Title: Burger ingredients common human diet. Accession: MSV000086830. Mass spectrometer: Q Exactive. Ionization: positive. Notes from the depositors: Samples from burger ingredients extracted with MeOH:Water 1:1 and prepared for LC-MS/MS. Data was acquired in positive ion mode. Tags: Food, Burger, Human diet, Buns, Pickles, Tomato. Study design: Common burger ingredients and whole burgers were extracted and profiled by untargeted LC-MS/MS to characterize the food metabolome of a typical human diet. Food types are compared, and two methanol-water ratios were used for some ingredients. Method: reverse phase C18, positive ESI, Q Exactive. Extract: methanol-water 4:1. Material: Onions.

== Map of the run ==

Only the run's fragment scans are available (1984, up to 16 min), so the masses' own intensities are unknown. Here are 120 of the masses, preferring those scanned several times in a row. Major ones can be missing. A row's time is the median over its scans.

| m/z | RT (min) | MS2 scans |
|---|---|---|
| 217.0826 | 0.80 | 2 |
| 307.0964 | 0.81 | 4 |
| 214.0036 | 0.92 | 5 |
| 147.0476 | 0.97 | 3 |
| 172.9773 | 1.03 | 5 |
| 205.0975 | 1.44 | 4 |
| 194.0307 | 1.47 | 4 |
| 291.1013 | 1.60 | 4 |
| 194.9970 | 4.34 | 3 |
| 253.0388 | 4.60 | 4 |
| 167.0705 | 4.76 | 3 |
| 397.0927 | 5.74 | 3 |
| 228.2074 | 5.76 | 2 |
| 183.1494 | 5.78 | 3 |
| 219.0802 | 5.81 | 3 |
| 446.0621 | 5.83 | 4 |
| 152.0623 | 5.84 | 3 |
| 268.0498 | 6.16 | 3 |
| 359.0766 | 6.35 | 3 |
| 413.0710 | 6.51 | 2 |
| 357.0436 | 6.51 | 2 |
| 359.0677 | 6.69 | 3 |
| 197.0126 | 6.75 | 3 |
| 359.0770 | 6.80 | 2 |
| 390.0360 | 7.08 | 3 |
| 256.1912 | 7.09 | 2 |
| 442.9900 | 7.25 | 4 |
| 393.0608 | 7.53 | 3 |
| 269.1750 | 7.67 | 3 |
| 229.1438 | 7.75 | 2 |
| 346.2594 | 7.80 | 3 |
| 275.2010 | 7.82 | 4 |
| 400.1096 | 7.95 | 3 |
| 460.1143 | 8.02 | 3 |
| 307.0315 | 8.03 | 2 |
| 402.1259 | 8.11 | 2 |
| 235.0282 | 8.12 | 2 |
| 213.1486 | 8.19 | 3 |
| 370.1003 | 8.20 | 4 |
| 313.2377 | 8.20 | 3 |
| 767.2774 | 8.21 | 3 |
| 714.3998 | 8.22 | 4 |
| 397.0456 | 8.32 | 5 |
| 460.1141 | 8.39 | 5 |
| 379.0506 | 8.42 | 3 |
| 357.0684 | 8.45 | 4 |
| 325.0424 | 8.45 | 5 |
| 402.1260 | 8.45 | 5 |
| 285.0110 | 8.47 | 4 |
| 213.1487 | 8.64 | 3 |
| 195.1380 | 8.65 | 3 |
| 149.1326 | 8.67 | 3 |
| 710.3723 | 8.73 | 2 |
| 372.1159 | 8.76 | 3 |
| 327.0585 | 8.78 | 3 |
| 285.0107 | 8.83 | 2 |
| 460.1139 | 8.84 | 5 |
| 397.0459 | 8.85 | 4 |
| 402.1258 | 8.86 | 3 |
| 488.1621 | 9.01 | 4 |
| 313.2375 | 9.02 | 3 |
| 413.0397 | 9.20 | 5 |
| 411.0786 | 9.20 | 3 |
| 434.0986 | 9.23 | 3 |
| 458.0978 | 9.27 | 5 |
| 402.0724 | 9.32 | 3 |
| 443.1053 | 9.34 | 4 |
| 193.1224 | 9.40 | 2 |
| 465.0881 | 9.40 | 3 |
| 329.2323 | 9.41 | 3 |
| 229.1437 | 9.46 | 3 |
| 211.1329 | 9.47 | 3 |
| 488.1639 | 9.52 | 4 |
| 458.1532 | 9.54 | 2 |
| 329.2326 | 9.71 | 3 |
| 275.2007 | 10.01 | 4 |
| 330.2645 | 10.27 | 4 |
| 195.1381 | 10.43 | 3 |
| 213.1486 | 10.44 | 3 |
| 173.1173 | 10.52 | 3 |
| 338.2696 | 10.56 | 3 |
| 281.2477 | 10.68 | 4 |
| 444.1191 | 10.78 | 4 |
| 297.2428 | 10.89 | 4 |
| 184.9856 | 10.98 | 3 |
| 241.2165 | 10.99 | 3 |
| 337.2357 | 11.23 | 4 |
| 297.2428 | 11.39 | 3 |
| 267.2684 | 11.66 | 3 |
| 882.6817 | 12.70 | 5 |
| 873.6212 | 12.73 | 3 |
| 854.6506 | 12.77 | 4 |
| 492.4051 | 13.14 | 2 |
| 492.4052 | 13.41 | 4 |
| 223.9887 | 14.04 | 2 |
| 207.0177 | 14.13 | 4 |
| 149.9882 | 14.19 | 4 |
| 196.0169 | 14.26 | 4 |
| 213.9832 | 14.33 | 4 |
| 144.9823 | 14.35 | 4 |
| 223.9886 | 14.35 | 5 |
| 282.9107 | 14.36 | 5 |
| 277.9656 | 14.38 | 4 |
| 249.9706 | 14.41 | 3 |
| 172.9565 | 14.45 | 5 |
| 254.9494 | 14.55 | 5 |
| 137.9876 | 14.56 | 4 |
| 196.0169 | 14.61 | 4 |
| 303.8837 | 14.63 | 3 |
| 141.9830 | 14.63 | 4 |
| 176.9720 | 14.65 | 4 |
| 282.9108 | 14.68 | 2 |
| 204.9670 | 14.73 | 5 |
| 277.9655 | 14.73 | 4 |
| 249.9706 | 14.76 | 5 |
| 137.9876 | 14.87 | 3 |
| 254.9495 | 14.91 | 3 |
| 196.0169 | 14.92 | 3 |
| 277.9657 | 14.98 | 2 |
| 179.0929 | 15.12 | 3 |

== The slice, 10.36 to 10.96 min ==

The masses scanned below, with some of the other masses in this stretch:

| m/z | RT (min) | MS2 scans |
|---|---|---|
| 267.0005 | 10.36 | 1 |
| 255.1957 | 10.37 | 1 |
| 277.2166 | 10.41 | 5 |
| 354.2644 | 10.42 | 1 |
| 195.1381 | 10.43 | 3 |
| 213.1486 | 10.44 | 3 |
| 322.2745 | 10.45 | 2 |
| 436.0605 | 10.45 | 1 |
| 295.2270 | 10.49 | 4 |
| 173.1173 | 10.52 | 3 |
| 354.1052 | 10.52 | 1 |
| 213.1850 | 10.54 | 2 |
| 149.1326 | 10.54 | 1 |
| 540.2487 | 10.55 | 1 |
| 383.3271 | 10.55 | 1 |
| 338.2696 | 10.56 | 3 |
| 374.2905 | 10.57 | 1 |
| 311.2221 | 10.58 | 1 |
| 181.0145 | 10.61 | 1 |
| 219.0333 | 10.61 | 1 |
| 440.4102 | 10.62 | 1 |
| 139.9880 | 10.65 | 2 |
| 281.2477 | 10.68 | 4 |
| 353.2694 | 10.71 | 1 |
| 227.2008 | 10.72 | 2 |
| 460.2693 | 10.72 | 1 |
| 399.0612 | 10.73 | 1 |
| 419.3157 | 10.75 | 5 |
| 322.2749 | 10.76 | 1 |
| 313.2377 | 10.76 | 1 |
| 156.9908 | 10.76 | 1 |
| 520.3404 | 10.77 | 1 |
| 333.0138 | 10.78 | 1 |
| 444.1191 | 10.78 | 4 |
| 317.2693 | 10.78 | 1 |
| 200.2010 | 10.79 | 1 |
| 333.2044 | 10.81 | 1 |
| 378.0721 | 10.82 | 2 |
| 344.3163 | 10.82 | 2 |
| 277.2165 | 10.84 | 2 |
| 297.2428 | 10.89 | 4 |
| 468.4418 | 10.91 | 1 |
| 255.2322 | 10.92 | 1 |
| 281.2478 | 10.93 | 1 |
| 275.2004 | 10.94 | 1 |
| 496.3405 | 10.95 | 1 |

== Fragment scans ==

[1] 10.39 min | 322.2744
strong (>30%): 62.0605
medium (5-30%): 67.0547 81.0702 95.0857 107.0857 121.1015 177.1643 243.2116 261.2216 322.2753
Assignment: A weak lead: NAE 18:3, C20H35NO2, [M+H]+. Estimated probability 0.97.
Peaks:
  62.0605 = C2H8NO+
  67.0547 = C5H7+
  81.0702 = C6H9+
  95.0857 = C7H11+
  107.0857 = C8H11+
  121.1015 = C9H13+
  177.1643 = C13H21+
  243.2116 = C18H27+
  261.2216 = C18H29O+
  322.2753 = precursor

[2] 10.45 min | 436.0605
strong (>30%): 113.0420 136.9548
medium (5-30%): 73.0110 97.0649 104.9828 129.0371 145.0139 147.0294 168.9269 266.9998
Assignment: Low-mass fragments fit 147.0294 C5H7O5+, 97.0649 C6H9O+.

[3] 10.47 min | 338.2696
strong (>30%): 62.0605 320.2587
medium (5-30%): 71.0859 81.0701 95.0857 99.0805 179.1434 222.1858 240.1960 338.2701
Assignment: Probably NAE 18:3;O, C20H35NO3, as [M+H]+. Estimated probability 0.81.
Peaks:
  62.0605 = C2H8NO+
  71.0859 = C5H11+
  81.0701 = C6H9+
  95.0857 = C7H11+
  99.0805 = C6H11O+
  179.1434 = C12H19O+
  222.1858 = C14H24NO+
  240.1960 = C14H26NO2+
  320.2587 = C20H34NO2+
  338.2701 = precursor

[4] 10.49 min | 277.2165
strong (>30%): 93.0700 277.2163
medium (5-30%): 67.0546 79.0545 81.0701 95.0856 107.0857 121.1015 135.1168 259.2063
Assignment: Composition C18H29O2+; not identified further. Estimated probability 1.00.
Peaks:
  67.0546 = C5H7+
  79.0545 = C6H7+
  81.0701 = C6H9+
  93.0700 = C7H9+
  95.0856 = C7H11+
  107.0857 = C8H11+
  121.1015 = C9H13+
  135.1168 = C10H15+
  259.2063 = C18H27O+
  277.2163 = precursor

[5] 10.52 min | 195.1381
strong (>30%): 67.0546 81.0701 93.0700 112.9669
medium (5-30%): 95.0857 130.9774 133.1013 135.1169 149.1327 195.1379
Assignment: Composition C12H19O2+; not identified further. Estimated probability 1.00.
Peaks:
  67.0546 = C5H7+
  81.0701 = C6H9+
  93.0700 = C7H9+
  95.0857 = C7H11+
  133.1013 = C10H13+
  135.1169 = C10H15+
  149.1327 = C11H17+
  195.1379 = precursor

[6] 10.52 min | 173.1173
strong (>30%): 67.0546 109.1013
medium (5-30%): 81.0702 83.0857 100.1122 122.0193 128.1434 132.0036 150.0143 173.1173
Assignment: C9H17O3+; most likely C9H16O3 as [M+H]+. No structure assigned. Estimated probability 0.94.
Peaks:
  67.0546 = C5H7+
  81.0702 = C6H9+
  83.0857 = C6H11+
  109.1013 = C8H13+
  173.1173 = precursor

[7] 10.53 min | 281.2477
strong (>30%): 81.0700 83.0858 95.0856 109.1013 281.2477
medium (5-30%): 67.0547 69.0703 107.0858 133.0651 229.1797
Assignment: Composition C18H33O2+; not identified further. Estimated probability 1.00.
Peaks:
  67.0547 = C5H7+
  69.0703 = C5H9+
  81.0700 = C6H9+
  83.0858 = C6H11+
  95.0856 = C7H11+
  107.0858 = C8H11+
  109.1013 = C8H13+
  281.2477 = precursor

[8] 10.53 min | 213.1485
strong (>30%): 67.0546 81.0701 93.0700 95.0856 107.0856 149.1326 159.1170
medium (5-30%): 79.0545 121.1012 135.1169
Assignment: Composition C12H21O3+; not identified further. Estimated probability 1.00.
Peaks:
  67.0546 = C5H7+
  79.0545 = C6H7+
  81.0701 = C6H9+
  93.0700 = C7H9+
  95.0856 = C7H11+
  107.0856 = C8H11+
  121.1012 = C9H13+
  135.1169 = C10H15+
  149.1326 = C11H17+
  159.1170 = C12H15+

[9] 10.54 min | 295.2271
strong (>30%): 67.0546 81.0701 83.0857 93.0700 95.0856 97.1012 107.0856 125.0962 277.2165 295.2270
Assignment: Composition C18H31O3+; not identified further. Estimated probability 1.00.
Peaks:
  67.0546 = C5H7+
  81.0701 = C6H9+
  83.0857 = C6H11+
  93.0700 = C7H9+
  95.0856 = C7H11+
  97.1012 = C7H13+
  107.0856 = C8H11+
  125.0962 = C8H13O+
  277.2165 = C18H29O2+
  295.2270 = precursor

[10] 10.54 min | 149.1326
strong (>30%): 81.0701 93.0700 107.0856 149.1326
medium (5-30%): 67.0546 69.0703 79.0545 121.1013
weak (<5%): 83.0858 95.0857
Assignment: Composition C11H17+; not identified further. Estimated probability 1.00.
Peaks:
  67.0546 = C5H7+
  69.0703 = C5H9+
  79.0545 = C6H7+
  81.0701 = C6H9+
  83.0858 = C6H11+
  93.0700 = C7H9+
  95.0857 = C7H11+
  107.0856 = C8H11+
  121.1013 = C9H13+
  149.1326 = precursor

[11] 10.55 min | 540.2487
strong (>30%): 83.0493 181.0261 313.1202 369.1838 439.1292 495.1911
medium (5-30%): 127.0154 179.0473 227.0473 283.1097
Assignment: Neutral losses: C2H7N to 495.1911. Low-mass fragments fit 83.0493 C5H7O+.

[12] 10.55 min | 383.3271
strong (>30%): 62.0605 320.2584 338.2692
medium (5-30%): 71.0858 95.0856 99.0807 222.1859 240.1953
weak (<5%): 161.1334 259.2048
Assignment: Best ion formula, uncertain: C22H43N2O3+. Estimated probability 0.56.
Peaks:
  62.0605 = C2H8NO+
  71.0858 = C5H11+
  95.0856 = C7H11+
  99.0807 = C6H11O+
  222.1859 = C14H24NO+
  240.1953 = C14H26NO2+
  320.2584 = C20H34NO2+
  338.2692 = C20H36NO3+

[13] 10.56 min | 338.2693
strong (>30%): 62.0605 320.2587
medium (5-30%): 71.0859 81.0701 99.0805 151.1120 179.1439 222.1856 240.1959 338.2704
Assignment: Composition C20H36NO3+; not identified further. Estimated probability 1.00.
Peaks:
  62.0605 = C2H8NO+
  71.0859 = C5H11+
  81.0701 = C6H9+
  99.0805 = C6H11O+
  151.1120 = C10H15O+
  179.1439 = C12H19O+
  222.1856 = C14H24NO+
  240.1959 = C14H26NO2+
  320.2587 = C20H34NO2+
  338.2704 = precursor

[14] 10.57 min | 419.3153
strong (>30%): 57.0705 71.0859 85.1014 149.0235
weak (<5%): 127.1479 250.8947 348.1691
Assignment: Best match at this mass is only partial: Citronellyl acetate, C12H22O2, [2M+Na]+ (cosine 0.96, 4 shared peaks). Ranked ion formulas (unconfirmed): C26H43O4+, score 0.85. If right, neutral C26H42O4, [M+H]+. Assuming C26H43O4+: assigned ions: 149.0235 C8H5O3+, 85.1014 C6H13+, 71.0859 C5H11+, 57.0705 C4H9+.

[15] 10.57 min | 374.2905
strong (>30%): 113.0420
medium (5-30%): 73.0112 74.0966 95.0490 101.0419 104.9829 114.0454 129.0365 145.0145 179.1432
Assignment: Best ion formula, uncertain: C20H40NO5+. Another ion of the same compound would help confirm this. Some main peaks are unassigned, so the spectrum may be mixed.

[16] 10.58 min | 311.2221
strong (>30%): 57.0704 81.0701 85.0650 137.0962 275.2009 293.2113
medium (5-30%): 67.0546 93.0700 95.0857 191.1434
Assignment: Composition C18H31O4+; not identified further. Estimated probability 1.00.
Peaks:
  57.0704 = C4H9+
  67.0546 = C5H7+
  81.0701 = C6H9+
  85.0650 = C5H9O+
  93.0700 = C7H9+
  95.0857 = C7H11+
  137.0962 = C9H13O+
  191.1434 = C13H19O+
  275.2009 = C18H27O2+
  293.2113 = C18H29O3+

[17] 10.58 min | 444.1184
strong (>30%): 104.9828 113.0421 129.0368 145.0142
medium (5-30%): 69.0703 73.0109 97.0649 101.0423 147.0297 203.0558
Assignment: Low-mass fragments fit 97.0649 C6H9O+, 69.0703 C5H9+.

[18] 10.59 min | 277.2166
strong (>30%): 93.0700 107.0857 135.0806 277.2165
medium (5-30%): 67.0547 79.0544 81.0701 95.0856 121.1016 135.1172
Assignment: Composition C18H29O2+; not identified further. Estimated probability 1.00.
Peaks:
  67.0547 = C5H7+
  79.0544 = C6H7+
  81.0701 = C6H9+
  93.0700 = C7H9+
  95.0856 = C7H11+
  107.0857 = C8H11+
  121.1016 = C9H13+
  135.0806 = C9H11O+
  135.1172 = C10H15+
  277.2165 = precursor

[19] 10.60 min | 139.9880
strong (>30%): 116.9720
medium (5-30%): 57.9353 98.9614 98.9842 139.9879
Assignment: Likely inorganic or metal-containing ion. Estimated probability 0.80.

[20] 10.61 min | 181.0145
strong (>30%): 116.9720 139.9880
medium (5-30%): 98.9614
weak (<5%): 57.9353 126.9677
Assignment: Likely inorganic or metal-containing ion. Estimated probability 0.80.

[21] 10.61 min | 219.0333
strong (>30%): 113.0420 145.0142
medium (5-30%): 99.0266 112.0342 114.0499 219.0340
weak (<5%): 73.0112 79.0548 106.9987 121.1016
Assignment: Composition C9H15S3+; not identified further. Estimated probability 0.98.
Peaks:
  99.0266 = C5H7S+
  113.0420 = C6H9S+
  145.0142 = C6H9S2+
  219.0340 = precursor
Possible structures for C9H14S3 [M+H]+ (probability):
  2-[(prop-2-enyldisulfanyl)methyl]-3,4-dihydro-2H-thiopyran, C=CCSSCC1CCC=CS1 (0.10)
  3-[(prop-2-enyldisulfanyl)methyl]-3,4-dihydro-2H-thiopyran, C=CCSSCC1CC=CSC1 (0.04)
  something else (0.86)

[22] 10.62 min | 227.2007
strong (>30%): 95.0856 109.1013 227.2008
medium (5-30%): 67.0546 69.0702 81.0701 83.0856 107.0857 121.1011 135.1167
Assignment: C14H27O2+; most likely C14H26O2 as [M+H]+. No structure assigned. Estimated probability 0.89.
Peaks:
  67.0546 = C5H7+
  69.0702 = C5H9+
  81.0701 = C6H9+
  83.0856 = C6H11+
  95.0856 = C7H11+
  107.0857 = C8H11+
  109.1013 = C8H13+
  121.1011 = C9H13+
  227.2008 = precursor
Possible structures for C14H26O2 [M+H]+ (probability):
  oxacyclopentadecan-8-one, O=C1CCCCCCCOCCCCCC1 (0.06)
  14-hydroxytetradec-9-en-2-one, CC(=O)CCCCCCC=CCCCCO (0.05)
  tetradeca-5,9-diene-1,14-diol, OCCCCC=CCCC=CCCCCO (0.04)
  something else (0.85)

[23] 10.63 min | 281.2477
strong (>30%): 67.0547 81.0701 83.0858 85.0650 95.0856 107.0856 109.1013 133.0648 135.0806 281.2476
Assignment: Composition C18H33O2+; not identified further. Estimated probability 1.00.
Peaks:
  67.0547 = C5H7+
  81.0701 = C6H9+
  83.0858 = C6H11+
  85.0650 = C5H9O+
  95.0856 = C7H11+
  107.0856 = C8H11+
  109.1013 = C8H13+
  135.0806 = C9H11O+
  281.2476 = precursor

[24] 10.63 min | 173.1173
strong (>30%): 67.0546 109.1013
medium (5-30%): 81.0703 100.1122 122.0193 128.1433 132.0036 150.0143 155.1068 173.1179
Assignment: C9H17O3+; most likely C9H16O3 as [M+H]+. No structure assigned. Estimated probability 0.94.
Peaks:
  67.0546 = C5H7+
  81.0703 = C6H9+
  109.1013 = C8H13+
  155.1068 = C9H15O2+
  173.1179 = precursor
Possible structures for C9H16O3 [M+H]+ (probability):
  FA 9:1+1O, O=CCCCCCCCC(=O)O (0.11)
  something else (0.89)

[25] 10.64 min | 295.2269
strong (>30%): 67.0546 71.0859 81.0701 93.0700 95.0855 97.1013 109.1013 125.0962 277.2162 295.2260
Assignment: C18H31O3+; most likely C18H30O3 as [M+H]+. No structure assigned. Estimated probability 0.82.
Peaks:
  67.0546 = C5H7+
  71.0859 = C5H11+
  81.0701 = C6H9+
  93.0700 = C7H9+
  95.0855 = C7H11+
  97.1013 = C7H13+
  109.1013 = C8H13+
  125.0962 = C8H13O+
  277.2162 = C18H29O2+
  295.2260 = precursor

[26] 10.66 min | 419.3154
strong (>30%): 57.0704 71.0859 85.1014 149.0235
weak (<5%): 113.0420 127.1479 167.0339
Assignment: The ion is best explained as C26H43O4+.
Peaks:
  57.0704 = C4H9+
  71.0859 = C5H11+
  85.1014 = C6H13+
  149.0235 = C8H5O3+
  167.0339 = C8H7O4+

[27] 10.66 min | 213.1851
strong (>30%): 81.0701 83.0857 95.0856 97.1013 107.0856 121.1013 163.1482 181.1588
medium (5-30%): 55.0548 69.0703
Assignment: Composition C13H25O2+; not identified further. Estimated probability 1.00.
Peaks:
  55.0548 = C4H7+
  69.0703 = C5H9+
  81.0701 = C6H9+
  83.0857 = C6H11+
  95.0856 = C7H11+
  97.1013 = C7H13+
  107.0856 = C8H11+
  163.1482 = C12H19+
  181.1588 = C12H21O+

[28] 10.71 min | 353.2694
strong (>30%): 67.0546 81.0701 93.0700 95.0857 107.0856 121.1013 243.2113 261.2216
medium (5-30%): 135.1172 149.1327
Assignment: A weak lead: MG 18:3, C21H36O4, [M+H]+. Estimated probability 0.57.
Peaks:
  67.0546 = C5H7+
  81.0701 = C6H9+
  93.0700 = C7H9+
  95.0857 = C7H11+
  107.0856 = C8H11+
  121.1013 = C9H13+
  135.1172 = C10H15+
  149.1327 = C11H17+
  243.2113 = C18H27+
  261.2216 = C18H29O+

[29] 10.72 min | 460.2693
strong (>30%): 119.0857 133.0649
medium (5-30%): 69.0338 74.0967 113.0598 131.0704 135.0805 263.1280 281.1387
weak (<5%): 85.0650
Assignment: Best ion formula, uncertain: C26H38NO6+. Estimated probability 0.84.
Peaks:
  69.0338 = C4H5O+
  85.0650 = C5H9O+
  113.0598 = C6H9O2+
  119.0857 = C9H11+
  131.0704 = C6H11O3+
  133.0649 = C9H9O+
  135.0805 = C9H11O+
  263.1280 = C15H19O4+
  281.1387 = C15H21O5+

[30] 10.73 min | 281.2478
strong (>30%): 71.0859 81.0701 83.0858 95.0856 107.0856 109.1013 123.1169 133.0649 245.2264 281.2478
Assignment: Composition C18H33O2+; not identified further. Estimated probability 1.00.
Peaks:
  71.0859 = C5H11+
  81.0701 = C6H9+
  83.0858 = C6H11+
  95.0856 = C7H11+
  107.0856 = C8H11+
  109.1013 = C8H13+
  123.1169 = C9H15+
  245.2264 = C18H29+
  281.2478 = precursor

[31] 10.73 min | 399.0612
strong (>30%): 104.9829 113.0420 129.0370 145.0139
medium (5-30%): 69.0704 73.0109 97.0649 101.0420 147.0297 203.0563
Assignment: Low-mass fragments fit 97.0649 C6H9O+, 69.0704 C5H9+.

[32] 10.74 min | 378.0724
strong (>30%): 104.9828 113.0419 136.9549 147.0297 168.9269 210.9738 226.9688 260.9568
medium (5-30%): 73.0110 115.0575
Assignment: Unassigned.

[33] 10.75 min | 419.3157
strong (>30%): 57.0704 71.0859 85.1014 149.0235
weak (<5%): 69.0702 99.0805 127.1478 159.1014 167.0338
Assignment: Precursor ion composition C26H43O4+; no structure assigned.
Peaks:
  57.0704 = C4H9+
  71.0859 = C5H11+
  85.1014 = C6H13+
  99.0805 = C6H11O+
  149.0235 = C8H5O3+

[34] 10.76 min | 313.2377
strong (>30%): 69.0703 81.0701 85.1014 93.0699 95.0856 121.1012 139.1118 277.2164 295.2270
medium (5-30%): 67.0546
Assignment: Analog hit: FA 18:1;O2 | [M+H-H2O]+ | delta +15.9949 | +O. Ion formula C18H33O4+. Most simply an extra oxygen (hydroxylated or oxidized form), position undetermined. Treat the relationship as a lead only.
Peaks:
  67.0546 = C5H7+
  69.0703 = C5H9+
  81.0701 = C6H9+
  85.1014 = C6H13+
  93.0699 = C7H9+
  95.0856 = C7H11+
  121.1012 = C9H13+
  139.1118 = C9H15O+
  277.2164 = C18H29O2+
  295.2270 = C18H31O3+

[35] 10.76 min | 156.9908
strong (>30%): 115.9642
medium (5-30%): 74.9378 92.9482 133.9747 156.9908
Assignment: Likely inorganic or metal-containing ion. Estimated probability 0.80.

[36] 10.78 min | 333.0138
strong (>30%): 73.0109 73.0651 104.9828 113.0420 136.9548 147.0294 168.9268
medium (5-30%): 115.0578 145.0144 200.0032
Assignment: Low-mass fragments fit 147.0294 C5H7O5+, 73.0651 C4H9O+.

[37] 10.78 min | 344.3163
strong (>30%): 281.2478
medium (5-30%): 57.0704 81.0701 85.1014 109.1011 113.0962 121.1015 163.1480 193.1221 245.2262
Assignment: C20H42NO3+; most likely C20H38O3 as [M+NH4]+. No structure assigned. Estimated probability 0.79.
Peaks:
  57.0704 = C4H9+
  81.0701 = C6H9+
  85.1014 = C6H13+
  109.1011 = C8H13+
  113.0962 = C7H13O+
  121.1015 = C9H13+
  163.1480 = C12H19+
  245.2262 = C18H29+
  281.2478 = C18H33O2+

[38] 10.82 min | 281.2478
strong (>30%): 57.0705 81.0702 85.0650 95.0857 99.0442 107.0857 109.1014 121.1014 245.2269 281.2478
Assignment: Composition C18H33O2+; not identified further. Estimated probability 1.00.
Peaks:
  57.0705 = C4H9+
  81.0702 = C6H9+
  85.0650 = C5H9O+
  95.0857 = C7H11+
  99.0442 = C5H7O2+
  107.0857 = C8H11+
  109.1014 = C8H13+
  121.1014 = C9H13+
  245.2269 = C18H29+
  281.2478 = precursor

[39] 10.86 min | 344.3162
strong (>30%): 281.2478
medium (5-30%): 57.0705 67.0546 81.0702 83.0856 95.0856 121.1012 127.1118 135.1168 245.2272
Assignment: C20H42NO3+; most likely C20H38O3 as [M+NH4]+. No structure assigned. Estimated probability 0.81.
Peaks:
  57.0705 = C4H9+
  67.0546 = C5H7+
  81.0702 = C6H9+
  83.0856 = C6H11+
  95.0856 = C7H11+
  121.1012 = C9H13+
  127.1118 = C8H15O+
  135.1168 = C10H15+
  245.2272 = C18H29+
  281.2478 = C18H33O2+

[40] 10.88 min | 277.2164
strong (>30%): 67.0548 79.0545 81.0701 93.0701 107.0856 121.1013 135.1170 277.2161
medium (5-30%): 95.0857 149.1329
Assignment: Lipid FA 18:3;O (C18H30O3, [M+H-H2O]+), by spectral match. The places of the oxygens and of any double bond are not determined.
Peaks:
  67.0548 = C5H7+
  79.0545 = C6H7+
  81.0701 = C6H9+
  93.0701 = C7H9+
  95.0857 = C7H11+
  107.0856 = C8H11+
  121.1013 = C9H13+
  135.1170 = C10H15+
  149.1329 = C11H17+
  277.2161 = precursor

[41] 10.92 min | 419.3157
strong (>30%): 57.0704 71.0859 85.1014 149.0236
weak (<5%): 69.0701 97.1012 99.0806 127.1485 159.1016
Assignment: Formula only (level 4): ion C26H43O4+; adduct uncertain.
Peaks:
  57.0704 = C4H9+
  71.0859 = C5H11+
  85.1014 = C6H13+
  99.0806 = C6H11O+
  149.0236 = C8H5O3+

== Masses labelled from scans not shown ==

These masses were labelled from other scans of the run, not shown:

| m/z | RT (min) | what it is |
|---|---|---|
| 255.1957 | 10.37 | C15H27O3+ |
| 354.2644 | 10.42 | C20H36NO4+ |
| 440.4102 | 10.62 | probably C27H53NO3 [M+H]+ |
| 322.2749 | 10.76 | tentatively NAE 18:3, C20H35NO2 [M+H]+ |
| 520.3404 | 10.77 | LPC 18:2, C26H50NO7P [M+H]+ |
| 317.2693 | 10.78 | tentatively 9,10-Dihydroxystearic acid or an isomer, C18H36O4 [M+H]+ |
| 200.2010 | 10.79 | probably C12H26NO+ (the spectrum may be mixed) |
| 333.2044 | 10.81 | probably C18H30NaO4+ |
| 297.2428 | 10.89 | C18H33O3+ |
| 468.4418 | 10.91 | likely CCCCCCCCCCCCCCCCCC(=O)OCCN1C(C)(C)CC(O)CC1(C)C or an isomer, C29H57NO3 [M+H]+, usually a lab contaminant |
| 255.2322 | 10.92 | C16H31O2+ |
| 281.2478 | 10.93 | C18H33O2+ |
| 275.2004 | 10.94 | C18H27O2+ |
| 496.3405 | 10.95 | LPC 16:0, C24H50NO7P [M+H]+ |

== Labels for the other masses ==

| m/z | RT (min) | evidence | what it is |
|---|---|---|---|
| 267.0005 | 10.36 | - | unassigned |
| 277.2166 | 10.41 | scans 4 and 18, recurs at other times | C18H29O2+ (perhaps background, or a peak's tail) |
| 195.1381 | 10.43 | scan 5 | C12H19O2+ |
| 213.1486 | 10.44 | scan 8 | C12H21O3+ |
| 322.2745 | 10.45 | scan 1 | tentatively NAE 18:3, C20H35NO2 [M+H]+ |
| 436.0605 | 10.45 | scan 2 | unassigned |
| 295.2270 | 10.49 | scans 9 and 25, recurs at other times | probably C18H30O3 [M+H]+ (perhaps background, or a peak's tail) |
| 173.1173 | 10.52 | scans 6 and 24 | probably C9H16O3 [M+H]+ |
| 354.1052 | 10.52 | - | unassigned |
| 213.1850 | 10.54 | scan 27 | C13H25O2+ |
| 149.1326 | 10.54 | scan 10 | C11H17+ |
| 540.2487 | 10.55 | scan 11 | unassigned |
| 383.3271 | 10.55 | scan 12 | tentatively C22H43N2O3+ |
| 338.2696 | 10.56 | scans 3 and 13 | likely NAE 18:3;O, C20H35NO3 [M+H]+ |
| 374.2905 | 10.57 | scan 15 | tentatively C20H40NO5+ (the spectrum may be mixed) |
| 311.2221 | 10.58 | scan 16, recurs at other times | C18H31O4+ (perhaps background, or a peak's tail) |
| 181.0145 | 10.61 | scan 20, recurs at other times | probably an inorganic or metal-containing ion (perhaps background, or a peak's tail) |
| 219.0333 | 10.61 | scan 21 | C9H15S3+ |
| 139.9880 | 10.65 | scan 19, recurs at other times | probably an inorganic or metal-containing ion (perhaps background, or a peak's tail) |
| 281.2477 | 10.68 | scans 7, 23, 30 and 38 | C18H33O2+ |
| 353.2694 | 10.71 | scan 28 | tentatively MG 18:3, C21H36O4 [M+H]+ |
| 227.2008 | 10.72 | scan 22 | probably C14H26O2 [M+H]+ |
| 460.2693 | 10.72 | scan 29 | tentatively C26H38NO6+ |
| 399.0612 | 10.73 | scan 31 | unassigned |
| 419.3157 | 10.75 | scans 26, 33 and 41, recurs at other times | C26H43O4+ (perhaps background, or a peak's tail) |
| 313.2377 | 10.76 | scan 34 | C18H33O4+ |
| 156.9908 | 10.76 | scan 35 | probably an inorganic or metal-containing ion |
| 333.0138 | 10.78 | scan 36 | unassigned |
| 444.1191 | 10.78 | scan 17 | unassigned |
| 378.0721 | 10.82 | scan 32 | unassigned |
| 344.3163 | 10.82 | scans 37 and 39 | probably C20H38O3 [M+NH4]+ |
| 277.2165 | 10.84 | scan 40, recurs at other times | putatively FA 18:3;O, C18H30O3 [M+H-H2O]+ (perhaps background, or a peak's tail) |